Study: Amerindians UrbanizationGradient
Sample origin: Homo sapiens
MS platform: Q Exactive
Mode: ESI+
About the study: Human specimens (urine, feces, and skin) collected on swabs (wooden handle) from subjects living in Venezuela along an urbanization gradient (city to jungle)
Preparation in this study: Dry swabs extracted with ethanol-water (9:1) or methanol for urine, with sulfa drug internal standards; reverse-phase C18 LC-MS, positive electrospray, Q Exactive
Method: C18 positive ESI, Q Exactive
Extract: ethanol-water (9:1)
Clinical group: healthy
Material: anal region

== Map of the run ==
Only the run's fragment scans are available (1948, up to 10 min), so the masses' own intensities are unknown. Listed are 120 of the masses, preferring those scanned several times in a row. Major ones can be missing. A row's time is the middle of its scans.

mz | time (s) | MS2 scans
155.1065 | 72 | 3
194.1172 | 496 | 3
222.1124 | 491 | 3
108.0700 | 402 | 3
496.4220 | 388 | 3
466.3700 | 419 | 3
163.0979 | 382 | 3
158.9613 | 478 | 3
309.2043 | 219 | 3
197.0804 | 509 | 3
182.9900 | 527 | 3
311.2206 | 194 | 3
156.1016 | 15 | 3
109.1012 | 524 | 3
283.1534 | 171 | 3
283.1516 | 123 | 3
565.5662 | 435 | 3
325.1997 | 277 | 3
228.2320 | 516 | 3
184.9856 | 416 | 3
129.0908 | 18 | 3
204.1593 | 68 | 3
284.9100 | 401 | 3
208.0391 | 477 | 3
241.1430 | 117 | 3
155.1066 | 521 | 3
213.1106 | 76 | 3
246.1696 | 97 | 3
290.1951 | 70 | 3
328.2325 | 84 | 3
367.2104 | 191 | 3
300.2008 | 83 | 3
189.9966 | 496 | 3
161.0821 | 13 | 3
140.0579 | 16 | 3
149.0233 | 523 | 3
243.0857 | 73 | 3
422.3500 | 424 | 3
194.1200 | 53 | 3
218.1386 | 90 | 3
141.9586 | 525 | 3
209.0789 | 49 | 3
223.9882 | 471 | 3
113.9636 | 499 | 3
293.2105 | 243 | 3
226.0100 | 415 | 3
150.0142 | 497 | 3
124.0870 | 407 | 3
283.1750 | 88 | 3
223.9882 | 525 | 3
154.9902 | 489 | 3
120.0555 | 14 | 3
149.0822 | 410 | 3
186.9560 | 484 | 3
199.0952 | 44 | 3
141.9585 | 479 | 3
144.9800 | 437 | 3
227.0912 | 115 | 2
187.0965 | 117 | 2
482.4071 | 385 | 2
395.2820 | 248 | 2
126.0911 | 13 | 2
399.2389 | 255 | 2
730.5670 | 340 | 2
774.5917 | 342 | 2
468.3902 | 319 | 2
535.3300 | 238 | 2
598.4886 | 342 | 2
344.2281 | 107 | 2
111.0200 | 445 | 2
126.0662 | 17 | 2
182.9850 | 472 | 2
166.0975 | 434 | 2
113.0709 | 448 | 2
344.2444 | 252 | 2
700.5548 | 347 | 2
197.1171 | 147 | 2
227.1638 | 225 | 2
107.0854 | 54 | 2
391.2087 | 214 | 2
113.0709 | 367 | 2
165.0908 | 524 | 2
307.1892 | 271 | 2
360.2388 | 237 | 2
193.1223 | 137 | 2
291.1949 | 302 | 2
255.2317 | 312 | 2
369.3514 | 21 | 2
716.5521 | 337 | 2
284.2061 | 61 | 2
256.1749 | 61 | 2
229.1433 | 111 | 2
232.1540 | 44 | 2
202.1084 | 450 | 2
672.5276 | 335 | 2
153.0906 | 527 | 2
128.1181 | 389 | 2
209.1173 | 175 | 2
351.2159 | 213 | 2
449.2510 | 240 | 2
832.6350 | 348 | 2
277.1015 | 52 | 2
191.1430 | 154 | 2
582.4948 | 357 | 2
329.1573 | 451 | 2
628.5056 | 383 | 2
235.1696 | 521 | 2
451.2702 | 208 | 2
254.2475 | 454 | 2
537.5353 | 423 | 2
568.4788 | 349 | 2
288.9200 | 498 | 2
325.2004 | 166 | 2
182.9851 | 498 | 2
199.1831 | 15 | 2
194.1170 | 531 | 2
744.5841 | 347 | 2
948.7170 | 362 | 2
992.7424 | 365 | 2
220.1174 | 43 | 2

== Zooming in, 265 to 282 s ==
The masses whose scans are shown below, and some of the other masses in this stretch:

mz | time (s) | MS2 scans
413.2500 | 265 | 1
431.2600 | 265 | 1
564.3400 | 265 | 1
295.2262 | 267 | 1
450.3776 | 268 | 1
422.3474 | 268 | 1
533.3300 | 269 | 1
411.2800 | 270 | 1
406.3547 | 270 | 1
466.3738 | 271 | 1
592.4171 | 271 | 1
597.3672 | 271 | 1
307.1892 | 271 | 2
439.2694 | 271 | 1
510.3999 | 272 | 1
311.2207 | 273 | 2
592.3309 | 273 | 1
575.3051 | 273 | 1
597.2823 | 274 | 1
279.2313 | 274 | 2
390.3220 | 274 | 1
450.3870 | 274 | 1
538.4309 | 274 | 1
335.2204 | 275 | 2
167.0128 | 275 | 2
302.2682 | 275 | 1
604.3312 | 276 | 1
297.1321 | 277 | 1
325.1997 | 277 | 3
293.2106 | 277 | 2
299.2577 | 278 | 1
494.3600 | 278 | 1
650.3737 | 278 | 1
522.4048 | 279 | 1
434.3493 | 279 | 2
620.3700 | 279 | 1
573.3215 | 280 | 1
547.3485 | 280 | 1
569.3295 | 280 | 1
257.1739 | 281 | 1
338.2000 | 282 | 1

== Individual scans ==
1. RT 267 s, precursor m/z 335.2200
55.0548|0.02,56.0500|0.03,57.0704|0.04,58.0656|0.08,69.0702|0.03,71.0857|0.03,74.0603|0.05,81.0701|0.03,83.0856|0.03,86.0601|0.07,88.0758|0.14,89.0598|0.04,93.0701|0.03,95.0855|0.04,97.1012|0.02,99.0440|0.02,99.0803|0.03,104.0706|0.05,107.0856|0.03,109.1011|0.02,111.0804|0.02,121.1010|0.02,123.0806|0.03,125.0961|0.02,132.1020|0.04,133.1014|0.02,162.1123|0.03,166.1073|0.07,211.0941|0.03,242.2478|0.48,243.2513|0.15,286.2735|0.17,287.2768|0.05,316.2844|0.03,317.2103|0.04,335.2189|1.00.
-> Likely formula C18H32O4 ([M+Na]+, ion C18H32NaO4+).

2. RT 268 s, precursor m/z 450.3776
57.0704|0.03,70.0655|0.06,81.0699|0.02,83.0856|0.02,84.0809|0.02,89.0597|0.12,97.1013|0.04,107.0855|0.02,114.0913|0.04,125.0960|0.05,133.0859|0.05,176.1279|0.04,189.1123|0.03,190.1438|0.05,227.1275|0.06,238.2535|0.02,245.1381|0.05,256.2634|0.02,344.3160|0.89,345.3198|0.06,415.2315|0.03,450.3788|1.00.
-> Tentative composition C24H52NO6+. Estimated probability 0.67.
Peaks:
  m/z 450.3788 precursor
  m/z 344.3160 C20H42NO3+
  m/z 245.1381 C12H21O5+
  m/z 227.1275 C12H19O4+
  m/z 190.1438 C9H20NO3+
  m/z 176.1279 C8H18NO3+
  m/z 125.0960 C8H13O+
  m/z 114.0913 C6H12NO+
  m/z 97.1013 C7H13+
  m/z 70.0655 C4H8N+
Ranked candidates for C24H51NO6 [M+H]+:
  CCCCCCCCCCCCN(CCOCCOCCO)CCOCCOCCO (44%)
  something else (56%)

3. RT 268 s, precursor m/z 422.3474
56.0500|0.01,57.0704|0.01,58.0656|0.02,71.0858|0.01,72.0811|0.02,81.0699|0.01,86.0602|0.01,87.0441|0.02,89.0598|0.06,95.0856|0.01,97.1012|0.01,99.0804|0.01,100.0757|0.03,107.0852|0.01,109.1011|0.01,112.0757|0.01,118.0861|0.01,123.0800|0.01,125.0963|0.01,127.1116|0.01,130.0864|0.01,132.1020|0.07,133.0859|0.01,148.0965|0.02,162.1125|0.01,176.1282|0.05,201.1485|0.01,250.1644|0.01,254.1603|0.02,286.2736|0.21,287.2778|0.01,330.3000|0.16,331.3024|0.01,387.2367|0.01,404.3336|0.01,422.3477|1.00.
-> Likely formula C22H48NO6 ([M]+, ion C22H48NO6+). Estimated probability 0.78.
Peaks:
  m/z 422.3477 precursor
  m/z 330.3000 C19H40NO3+
  m/z 286.2736 C17H36NO2+
  m/z 254.1603 C10H24NO6+
  m/z 250.1644 C11H24NO5+
  m/z 201.1485 C11H21O3+
  m/z 176.1282 C8H18NO3+
  m/z 148.0965 C6H14NO3+
  m/z 132.1020 C6H14NO2+
  m/z 130.0864 C6H12NO2+
  m/z 127.1116 C8H15O+
  m/z 125.0963 C8H13O+
  m/z 118.0861 C5H12NO2+
  m/z 112.0757 C6H10NO+
  m/z 109.1011 C8H13+
  m/z 100.0757 C5H10NO+
  m/z 95.0856 C7H11+
  m/z 87.0441 C4H7O2+
  m/z 86.0602 C4H8NO+
  m/z 81.0699 C6H9+
  m/z 72.0811 C4H10N+
  m/z 71.0858 C5H11+
  m/z 58.0656 C3H8N+
  m/z 57.0704 C4H9+
Ranked candidates for C22H48NO6 [M]+:
  CCCCCCCCCCCC[N+](CCOCCO)(CC(O)CO)CC(O)CO (in silico) (11%)
  something else (89%)

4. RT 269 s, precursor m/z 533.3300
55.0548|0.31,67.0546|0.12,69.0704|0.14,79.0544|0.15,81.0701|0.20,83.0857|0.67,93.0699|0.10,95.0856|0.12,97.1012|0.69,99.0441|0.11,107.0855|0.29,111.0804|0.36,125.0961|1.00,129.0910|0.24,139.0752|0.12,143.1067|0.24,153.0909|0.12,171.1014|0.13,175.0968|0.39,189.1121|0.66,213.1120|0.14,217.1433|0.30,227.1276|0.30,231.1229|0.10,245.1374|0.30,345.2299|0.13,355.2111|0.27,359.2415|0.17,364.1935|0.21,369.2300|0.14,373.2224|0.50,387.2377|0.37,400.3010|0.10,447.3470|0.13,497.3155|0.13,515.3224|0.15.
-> Tentative composition C27H49O10+.
Peaks:
  m/z 515.3224 C27H47O9+
  m/z 387.2377 C20H35O7+
  m/z 373.2224 C19H33O7+
  m/z 359.2415 C19H35O6+
  m/z 355.2111 C19H31O6+
  m/z 245.1374 C12H21O5+
  m/z 231.1229 C11H19O5+
  m/z 227.1276 C12H19O4+
  m/z 217.1433 C11H21O4+
  m/z 213.1120 C11H17O4+
  m/z 189.1121 C9H17O4+
  m/z 175.0968 C8H15O4+
  m/z 171.1014 C9H15O3+
  m/z 153.0909 C9H13O2+
  m/z 143.1067 C8H15O2+
  m/z 139.0752 C8H11O2+
  m/z 129.0910 C7H13O2+
  m/z 125.0961 C8H13O+
  m/z 111.0804 C7H11O+
  m/z 107.0855 C8H11+
  m/z 99.0441 C5H7O2+
  m/z 97.1012 C7H13+
  m/z 95.0856 C7H11+
  m/z 93.0699 C7H9+
  m/z 83.0857 C6H11+
  m/z 81.0701 C6H9+
  m/z 79.0544 C6H7+
  m/z 69.0704 C5H9+
  m/z 67.0546 C5H7+
  m/z 55.0548 C4H7+

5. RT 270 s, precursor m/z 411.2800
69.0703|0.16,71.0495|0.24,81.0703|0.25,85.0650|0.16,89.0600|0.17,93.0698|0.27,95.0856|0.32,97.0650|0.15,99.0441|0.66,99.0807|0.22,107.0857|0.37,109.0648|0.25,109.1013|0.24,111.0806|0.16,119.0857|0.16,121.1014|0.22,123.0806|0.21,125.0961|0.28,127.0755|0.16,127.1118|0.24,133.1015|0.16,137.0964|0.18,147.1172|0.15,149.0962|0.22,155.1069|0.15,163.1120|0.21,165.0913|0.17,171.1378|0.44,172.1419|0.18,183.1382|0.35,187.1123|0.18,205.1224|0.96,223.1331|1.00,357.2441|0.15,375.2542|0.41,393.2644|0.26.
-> Small ions: 163.1120 C11H15O+, 155.1069 C9H15O2+, 147.1172 C11H15+, 137.0964 C9H13O+, 133.1015 C10H13+, 121.1014 C9H13+, 119.0857 C9H11+, 109.1013 C8H13+, 107.0857 C8H11+, 99.0807 C6H11O+, 97.0650 C6H9O+, 95.0856 C7H11+, 93.0698 C7H9+, 89.0600 C4H9O2+, 85.0650 C5H9O+, 81.0703 C6H9+, 71.0495 C4H7O+, 69.0703 C5H9+. Commonly read as 89.0600 (polyethylene glycol unit), though other structures fit. No formula scored well. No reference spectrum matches.

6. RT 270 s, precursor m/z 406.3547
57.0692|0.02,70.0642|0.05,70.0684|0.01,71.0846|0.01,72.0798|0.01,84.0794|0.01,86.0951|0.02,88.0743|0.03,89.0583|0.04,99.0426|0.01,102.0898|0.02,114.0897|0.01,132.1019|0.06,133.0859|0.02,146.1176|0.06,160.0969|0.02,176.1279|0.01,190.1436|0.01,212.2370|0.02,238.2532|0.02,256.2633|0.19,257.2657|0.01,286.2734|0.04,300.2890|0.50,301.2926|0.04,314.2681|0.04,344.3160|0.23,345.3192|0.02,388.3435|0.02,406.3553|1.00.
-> Likely formula C22H47NO5 ([M+H]+, ion C22H48NO5+). Estimated probability 0.78.
Peaks:
  m/z 406.3553 precursor
  m/z 344.3160 C20H42NO3+
  m/z 300.2890 C18H38NO2+
  m/z 286.2734 C17H36NO2+
  m/z 256.2633 C16H34NO+
  m/z 212.2370 C14H30N+
  m/z 146.1176 C7H16NO2+
  m/z 132.1019 C6H14NO2+
  m/z 70.0642 C4H8N+
  m/z 57.0692 C4H9+
Ranked candidates for C22H47NO5 [M+H]+:
  CCCCCCCCCCCCN(CCOCCO)CCOCCOCCO (48%)
  something else (52%)

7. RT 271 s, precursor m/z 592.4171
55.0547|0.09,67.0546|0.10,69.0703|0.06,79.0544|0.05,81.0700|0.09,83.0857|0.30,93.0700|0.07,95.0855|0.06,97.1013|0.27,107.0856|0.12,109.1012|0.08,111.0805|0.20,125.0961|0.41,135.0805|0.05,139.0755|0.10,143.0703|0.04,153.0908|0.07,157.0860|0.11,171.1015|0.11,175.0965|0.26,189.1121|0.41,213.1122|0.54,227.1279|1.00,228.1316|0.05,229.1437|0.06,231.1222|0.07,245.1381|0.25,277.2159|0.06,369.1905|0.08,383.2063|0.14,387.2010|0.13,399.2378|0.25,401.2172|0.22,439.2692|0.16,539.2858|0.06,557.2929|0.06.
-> Small ions: 109.1012 C8H13+, 107.0856 C8H11+, 97.1013 C7H13+, 95.0855 C7H11+, 93.0700 C7H9+, 83.0857 C6H11+, 81.0700 C6H9+, 79.0544 C6H7+, 69.0703 C5H9+, 67.0546 C5H7+, 55.0547 C4H7+. Tentative formulas, best first: C34H58NO7+, score 0.25; C32H59NNaO7+, score 0.09. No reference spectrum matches.

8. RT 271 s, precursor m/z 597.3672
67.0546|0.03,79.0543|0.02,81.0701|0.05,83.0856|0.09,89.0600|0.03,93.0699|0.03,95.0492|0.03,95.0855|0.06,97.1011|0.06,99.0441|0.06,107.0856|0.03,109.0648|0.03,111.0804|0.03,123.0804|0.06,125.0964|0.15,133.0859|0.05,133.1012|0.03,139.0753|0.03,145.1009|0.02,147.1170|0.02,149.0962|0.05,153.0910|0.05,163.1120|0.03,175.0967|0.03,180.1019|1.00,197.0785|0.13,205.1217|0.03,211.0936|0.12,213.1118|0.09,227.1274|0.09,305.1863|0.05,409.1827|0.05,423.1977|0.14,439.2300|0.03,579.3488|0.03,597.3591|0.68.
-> Small ions: 125.0964 C8H13O+, 97.1011 C7H13+, 95.0855 C7H11+, 83.0856 C6H11+, 81.0701 C6H9+. No formula scored well. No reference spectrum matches.

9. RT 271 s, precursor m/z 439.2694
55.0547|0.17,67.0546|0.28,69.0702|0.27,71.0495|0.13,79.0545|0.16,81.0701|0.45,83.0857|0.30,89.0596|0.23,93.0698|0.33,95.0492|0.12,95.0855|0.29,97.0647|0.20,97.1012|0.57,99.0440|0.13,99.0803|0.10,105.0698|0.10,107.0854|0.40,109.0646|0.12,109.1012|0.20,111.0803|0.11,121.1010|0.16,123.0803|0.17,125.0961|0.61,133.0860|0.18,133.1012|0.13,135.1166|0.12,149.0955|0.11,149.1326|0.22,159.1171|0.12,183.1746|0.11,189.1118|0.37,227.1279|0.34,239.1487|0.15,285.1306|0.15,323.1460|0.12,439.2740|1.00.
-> Tentative formulas, best first: C24H39O7+, score 0.74. Top candidate: [M+H]+ of C24H38O7. Assuming C24H39O7+: assigned product ions: 239.1487 C10H23O6+, 227.1279 C12H19O4+, 189.1118 C9H17O4+, 183.1746 C12H23O+, 159.1171 C12H15+, 149.1326 C11H17+, 149.0955 C10H13O+, 135.1166 C10H15+, 133.1012 C10H13+, 125.0961 C8H13O+, 121.1010 C9H13+, 111.0803 C7H11O+, 109.1012 C8H13+, 109.0646 C7H9O+, 107.0854 C8H11+, 105.0698 C8H9+, 99.0803 C6H11O+, 99.0440 C5H7O2+, 97.1012 C7H13+, 97.0647 C6H9O+, 95.0855 C7H11+, 95.0492 C6H7O+, 93.0698 C7H9+, 83.0857 C6H11+, 81.0701 C6H9+, 79.0545 C6H7+, 71.0495 C4H7O+, 69.0702 C5H9+, 67.0546 C5H7+, 55.0547 C4H7+. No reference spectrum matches.

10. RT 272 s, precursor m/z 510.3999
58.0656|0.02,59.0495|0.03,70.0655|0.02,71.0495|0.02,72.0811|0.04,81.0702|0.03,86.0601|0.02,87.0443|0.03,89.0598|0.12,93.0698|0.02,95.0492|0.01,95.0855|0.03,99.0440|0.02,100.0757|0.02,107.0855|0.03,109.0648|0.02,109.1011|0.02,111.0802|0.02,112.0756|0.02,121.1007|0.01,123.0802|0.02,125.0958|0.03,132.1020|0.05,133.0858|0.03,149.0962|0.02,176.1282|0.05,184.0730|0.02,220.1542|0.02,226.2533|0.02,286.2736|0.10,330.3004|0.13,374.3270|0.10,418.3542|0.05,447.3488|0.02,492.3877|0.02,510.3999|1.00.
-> Losses from the precursor: H2O to 492.3877. Tentative formulas, best first: C26H56NO8+, score 0.82. Top candidate: [M+H]+ of C26H55NO8. Assuming C26H56NO8+: peaks explained: 492.3877 C26H54NO7+, 418.3542 C23H48NO5+, 374.3270 C21H44NO4+, 330.3004 C19H40NO3+, 286.2736 C17H36NO2+, 226.2533 C15H32N+, 220.1542 C10H22NO4+, 176.1282 C8H18NO3+, 149.0962 C10H13O+, 133.0858 C6H13O3+, 132.1020 C6H14NO2+, 125.0958 C8H13O+, 121.1007 C9H13+, 112.0756 C6H10NO+, 111.0802 C7H11O+, 109.1011 C8H13+, 109.0648 C7H9O+, 107.0855 C8H11+, 100.0757 C5H10NO+, 99.0440 C5H7O2+, 95.0855 C7H11+, 95.0492 C6H7O+, 93.0698 C7H9+, 89.0598 C4H9O2+, 87.0443 C4H7O2+, 86.0601 C4H8NO+, 81.0702 C6H9+, 72.0811 C4H10N+, 71.0495 C4H7O+, 70.0655 C4H8N+, 59.0495 C3H7O+, 58.0656 C3H8N+. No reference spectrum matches.

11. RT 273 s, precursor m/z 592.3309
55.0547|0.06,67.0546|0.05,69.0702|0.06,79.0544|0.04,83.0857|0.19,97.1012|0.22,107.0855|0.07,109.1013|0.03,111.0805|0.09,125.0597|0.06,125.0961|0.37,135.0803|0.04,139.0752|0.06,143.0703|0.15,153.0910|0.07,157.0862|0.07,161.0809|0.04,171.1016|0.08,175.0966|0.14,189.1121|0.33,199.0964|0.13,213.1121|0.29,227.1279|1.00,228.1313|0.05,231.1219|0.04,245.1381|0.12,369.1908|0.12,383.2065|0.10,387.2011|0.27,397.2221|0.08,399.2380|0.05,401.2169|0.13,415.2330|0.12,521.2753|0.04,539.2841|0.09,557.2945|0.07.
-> Tentative composition C28H50NO12+.
Peaks:
  m/z 557.2945 C28H45O11+
  m/z 539.2841 C28H43O10+
  m/z 521.2753 C28H41O9+
  m/z 415.2330 C21H35O8+
  m/z 401.2169 C20H33O8+
  m/z 399.2380 C21H35O7+
  m/z 397.2221 C21H33O7+
  m/z 387.2011 C19H31O8+
  m/z 383.2065 C20H31O7+
  m/z 369.1908 C19H29O7+
  m/z 245.1381 C12H21O5+
  m/z 227.1279 C12H19O4+
  m/z 213.1121 C11H17O4+
  m/z 199.0964 C10H15O4+
  m/z 189.1121 C9H17O4+
  m/z 175.0966 C8H15O4+
  m/z 171.1016 C9H15O3+
  m/z 157.0862 C8H13O3+
  m/z 153.0910 C9H13O2+
  m/z 143.0703 C7H11O3+
  m/z 139.0752 C8H11O2+
  m/z 125.0961 C8H13O+
  m/z 125.0597 C7H9O2+
  m/z 111.0805 C7H11O+
  m/z 107.0855 C8H11+
  m/z 97.1012 C7H13+
  m/z 83.0857 C6H11+
  m/z 79.0544 C6H7+
  m/z 69.0702 C5H9+
  m/z 67.0546 C5H7+
  m/z 55.0547 C4H7+

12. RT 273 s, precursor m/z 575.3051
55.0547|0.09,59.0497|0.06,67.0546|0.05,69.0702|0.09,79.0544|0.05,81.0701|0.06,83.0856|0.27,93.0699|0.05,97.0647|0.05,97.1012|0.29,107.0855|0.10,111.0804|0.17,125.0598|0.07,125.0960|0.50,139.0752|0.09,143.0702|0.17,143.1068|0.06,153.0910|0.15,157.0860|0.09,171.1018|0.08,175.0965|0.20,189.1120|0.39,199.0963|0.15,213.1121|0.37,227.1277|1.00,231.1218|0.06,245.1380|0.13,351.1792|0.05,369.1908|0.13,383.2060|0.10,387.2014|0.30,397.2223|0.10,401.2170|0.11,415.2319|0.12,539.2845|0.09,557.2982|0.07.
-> Tentative composition C28H47O12+.
Peaks:
  m/z 557.2982 C28H45O11+
  m/z 539.2845 C28H43O10+
  m/z 415.2319 C21H35O8+
  m/z 401.2170 C20H33O8+
  m/z 397.2223 C21H33O7+
  m/z 387.2014 C19H31O8+
  m/z 383.2060 C20H31O7+
  m/z 369.1908 C19H29O7+
  m/z 351.1792 C19H27O6+
  m/z 245.1380 C12H21O5+
  m/z 231.1218 C11H19O5+
  m/z 227.1277 C12H19O4+
  m/z 213.1121 C11H17O4+
  m/z 199.0963 C10H15O4+
  m/z 189.1120 C9H17O4+
  m/z 175.0965 C8H15O4+
  m/z 171.1018 C9H15O3+
  m/z 157.0860 C8H13O3+
  m/z 153.0910 C9H13O2+
  m/z 143.1068 C8H15O2+
  m/z 143.0702 C7H11O3+
  m/z 139.0752 C8H11O2+
  m/z 125.0960 C8H13O+
  m/z 125.0598 C7H9O2+
  m/z 111.0804 C7H11O+
  m/z 107.0855 C8H11+
  m/z 97.1012 C7H13+
  m/z 97.0647 C6H9O+
  m/z 93.0699 C7H9+
  m/z 83.0856 C6H11+
  m/z 81.0701 C6H9+
  m/z 79.0544 C6H7+
  m/z 69.0702 C5H9+
  m/z 67.0546 C5H7+
  m/z 59.0497 C3H7O+
  m/z 55.0547 C4H7+

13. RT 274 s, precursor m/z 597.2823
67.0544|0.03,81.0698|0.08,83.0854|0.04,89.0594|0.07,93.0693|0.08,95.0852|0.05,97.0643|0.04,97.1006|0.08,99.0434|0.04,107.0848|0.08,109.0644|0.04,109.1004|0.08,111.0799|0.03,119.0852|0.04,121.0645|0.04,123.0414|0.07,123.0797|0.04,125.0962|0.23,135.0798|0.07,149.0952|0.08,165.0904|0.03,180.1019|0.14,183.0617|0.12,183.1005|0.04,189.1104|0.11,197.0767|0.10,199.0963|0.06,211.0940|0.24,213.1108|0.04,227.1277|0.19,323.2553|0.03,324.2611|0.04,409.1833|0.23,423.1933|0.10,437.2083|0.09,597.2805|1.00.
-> Small ions: 119.0852 C9H11+, 109.1004 C8H13+, 107.0848 C8H11+, 97.1006 C7H13+, 95.0852 C7H11+, 93.0693 C7H9+, 89.0594 C4H9O2+, 83.0854 C6H11+, 81.0698 C6H9+, 67.0544 C5H7+. Commonly read as 89.0594 (polyethylene glycol unit), though other structures fit. No formula scored well. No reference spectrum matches.

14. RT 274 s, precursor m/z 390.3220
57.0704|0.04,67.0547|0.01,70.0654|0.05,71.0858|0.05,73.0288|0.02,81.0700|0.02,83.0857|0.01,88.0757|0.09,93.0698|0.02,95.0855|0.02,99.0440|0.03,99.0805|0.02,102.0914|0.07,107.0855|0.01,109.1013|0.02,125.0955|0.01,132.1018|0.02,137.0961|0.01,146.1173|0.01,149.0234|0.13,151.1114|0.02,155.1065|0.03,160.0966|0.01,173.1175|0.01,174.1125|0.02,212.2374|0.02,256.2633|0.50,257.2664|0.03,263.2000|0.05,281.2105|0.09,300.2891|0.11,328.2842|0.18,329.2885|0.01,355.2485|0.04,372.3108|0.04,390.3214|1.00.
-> Tentative composition C21H44NO5+. Estimated probability 0.75.
Peaks:
  m/z 390.3214 precursor
  m/z 372.3108 C21H42NO4+
  m/z 328.2842 C19H38NO3+
  m/z 300.2891 C18H38NO2+
  m/z 256.2633 C16H34NO+
  m/z 174.1125 C8H16NO3+
  m/z 155.1065 C9H15O2+
  m/z 102.0914 C5H12NO+
  m/z 99.0440 C5H7O2+
  m/z 95.0855 C7H11+
  m/z 88.0757 C4H10NO+
  m/z 71.0858 C5H11+
  m/z 70.0654 C4H8N+
  m/z 57.0704 C4H9+

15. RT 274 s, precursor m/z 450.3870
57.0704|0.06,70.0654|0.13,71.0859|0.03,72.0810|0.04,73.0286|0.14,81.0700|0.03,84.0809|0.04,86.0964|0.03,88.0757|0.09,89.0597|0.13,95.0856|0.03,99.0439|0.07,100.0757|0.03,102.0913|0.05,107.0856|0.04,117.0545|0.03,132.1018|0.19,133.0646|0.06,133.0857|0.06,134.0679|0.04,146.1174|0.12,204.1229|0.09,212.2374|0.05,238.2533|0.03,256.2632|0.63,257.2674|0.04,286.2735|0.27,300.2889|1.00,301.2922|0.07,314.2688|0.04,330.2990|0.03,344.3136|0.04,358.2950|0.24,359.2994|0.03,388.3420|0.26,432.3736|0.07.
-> Small ions: 89.0597 C4H9O2+, 88.0757 C4H10NO+, 73.0286 C3H5O2+, 70.0654 C4H8N+, 57.0704 C4H9+. No formula scored well. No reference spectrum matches.

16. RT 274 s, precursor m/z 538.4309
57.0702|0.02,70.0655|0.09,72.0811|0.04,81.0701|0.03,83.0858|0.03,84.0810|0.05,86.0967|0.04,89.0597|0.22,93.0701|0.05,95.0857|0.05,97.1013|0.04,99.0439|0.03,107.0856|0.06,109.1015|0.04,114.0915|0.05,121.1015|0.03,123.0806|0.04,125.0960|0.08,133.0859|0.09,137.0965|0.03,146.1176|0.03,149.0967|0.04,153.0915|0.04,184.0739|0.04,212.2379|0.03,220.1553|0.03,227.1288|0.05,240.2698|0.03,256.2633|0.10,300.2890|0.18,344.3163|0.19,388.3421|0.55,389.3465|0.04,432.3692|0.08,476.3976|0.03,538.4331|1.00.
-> Tentatively CCCCCCCCCCCCN(CCOCCOCCOCCO)CCOCCOCCOCCO or a related isomer (C28H59NO8, [M+H]+). A better scan would help confirm this. Estimated probability 0.69.
Peaks:
  m/z 538.4331 precursor
  m/z 476.3976 C26H54NO6+
  m/z 432.3692 C24H50NO5+
  m/z 388.3421 C22H46NO4+
  m/z 344.3163 C20H42NO3+
  m/z 300.2890 C18H38NO2+
  m/z 256.2633 C16H34NO+
  m/z 240.2698 C16H34N+
  m/z 227.1288 C12H19O4+
  m/z 220.1553 C10H22NO4+
  m/z 212.2379 C14H30N+
  m/z 153.0915 C9H13O2+
  m/z 149.0967 C10H13O+
  m/z 146.1176 C7H16NO2+
  m/z 137.0965 C9H13O+
  m/z 125.0960 C8H13O+
  m/z 121.1015 C9H13+
  m/z 114.0915 C6H12NO+
  m/z 109.1015 C8H13+
  m/z 107.0856 C8H11+
  m/z 99.0439 C5H7O2+
  m/z 97.1013 C7H13+
  m/z 95.0857 C7H11+
  m/z 93.0701 C7H9+
  m/z 86.0967 C5H12N+
  m/z 84.0810 C5H10N+
  m/z 83.0858 C6H11+
  m/z 81.0701 C6H9+
  m/z 72.0811 C4H10N+
  m/z 70.0655 C4H8N+
  m/z 57.0702 C4H9+

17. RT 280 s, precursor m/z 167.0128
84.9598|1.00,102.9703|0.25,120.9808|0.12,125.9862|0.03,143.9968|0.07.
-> Probably not a sample metabolite as such: calcium adduct ion, CaC5H7N2O2+. Estimated probability 0.89.

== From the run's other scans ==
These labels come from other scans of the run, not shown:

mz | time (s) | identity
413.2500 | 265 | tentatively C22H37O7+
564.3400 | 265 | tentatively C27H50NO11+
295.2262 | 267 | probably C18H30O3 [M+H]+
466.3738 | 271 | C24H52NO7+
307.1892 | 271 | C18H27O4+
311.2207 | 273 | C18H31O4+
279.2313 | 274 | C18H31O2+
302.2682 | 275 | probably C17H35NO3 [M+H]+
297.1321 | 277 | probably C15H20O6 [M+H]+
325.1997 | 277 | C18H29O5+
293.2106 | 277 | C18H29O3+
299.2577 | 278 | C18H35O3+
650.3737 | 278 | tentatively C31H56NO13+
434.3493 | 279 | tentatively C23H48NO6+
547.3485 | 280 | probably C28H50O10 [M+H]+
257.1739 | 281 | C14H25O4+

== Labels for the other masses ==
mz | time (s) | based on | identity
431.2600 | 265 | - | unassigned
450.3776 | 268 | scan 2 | tentatively C24H52NO6+
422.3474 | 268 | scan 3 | probably C22H48NO6 [M]+
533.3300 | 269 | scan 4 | tentatively C27H49O10+
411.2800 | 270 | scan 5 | unassigned
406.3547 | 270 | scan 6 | probably C22H47NO5 [M+H]+
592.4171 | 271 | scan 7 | unassigned
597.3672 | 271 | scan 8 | unassigned
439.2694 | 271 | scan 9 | unassigned
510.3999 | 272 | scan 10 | unassigned
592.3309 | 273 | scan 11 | tentatively C28H50NO12+
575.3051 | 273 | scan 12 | tentatively C28H47O12+
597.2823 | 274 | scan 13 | unassigned
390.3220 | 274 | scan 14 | tentatively C21H44NO5+
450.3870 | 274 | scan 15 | unassigned
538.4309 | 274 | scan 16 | tentatively CCCCCCCCCCCCN(CCOCCOCCOCCO)CCOCCOCCOCCO or an isomer, C28H59NO8 [M+H]+, usually a lab contaminant
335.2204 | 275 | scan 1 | probably C18H32O4 [M+Na]+
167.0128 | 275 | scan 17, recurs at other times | probably a calcium adduct ion (perhaps background, or a peak's tail)
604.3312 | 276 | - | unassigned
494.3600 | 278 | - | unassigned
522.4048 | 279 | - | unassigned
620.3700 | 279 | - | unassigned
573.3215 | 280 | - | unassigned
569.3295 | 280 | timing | probably [M+Na]+ of the molecule that gives 547.3485 (C28H50O10)
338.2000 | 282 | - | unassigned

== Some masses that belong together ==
- At 280 s, 2 masses probably come from one molecule, C28H50O10: 547.3485 [M+H]+ and 569.3295 [M+Na]+.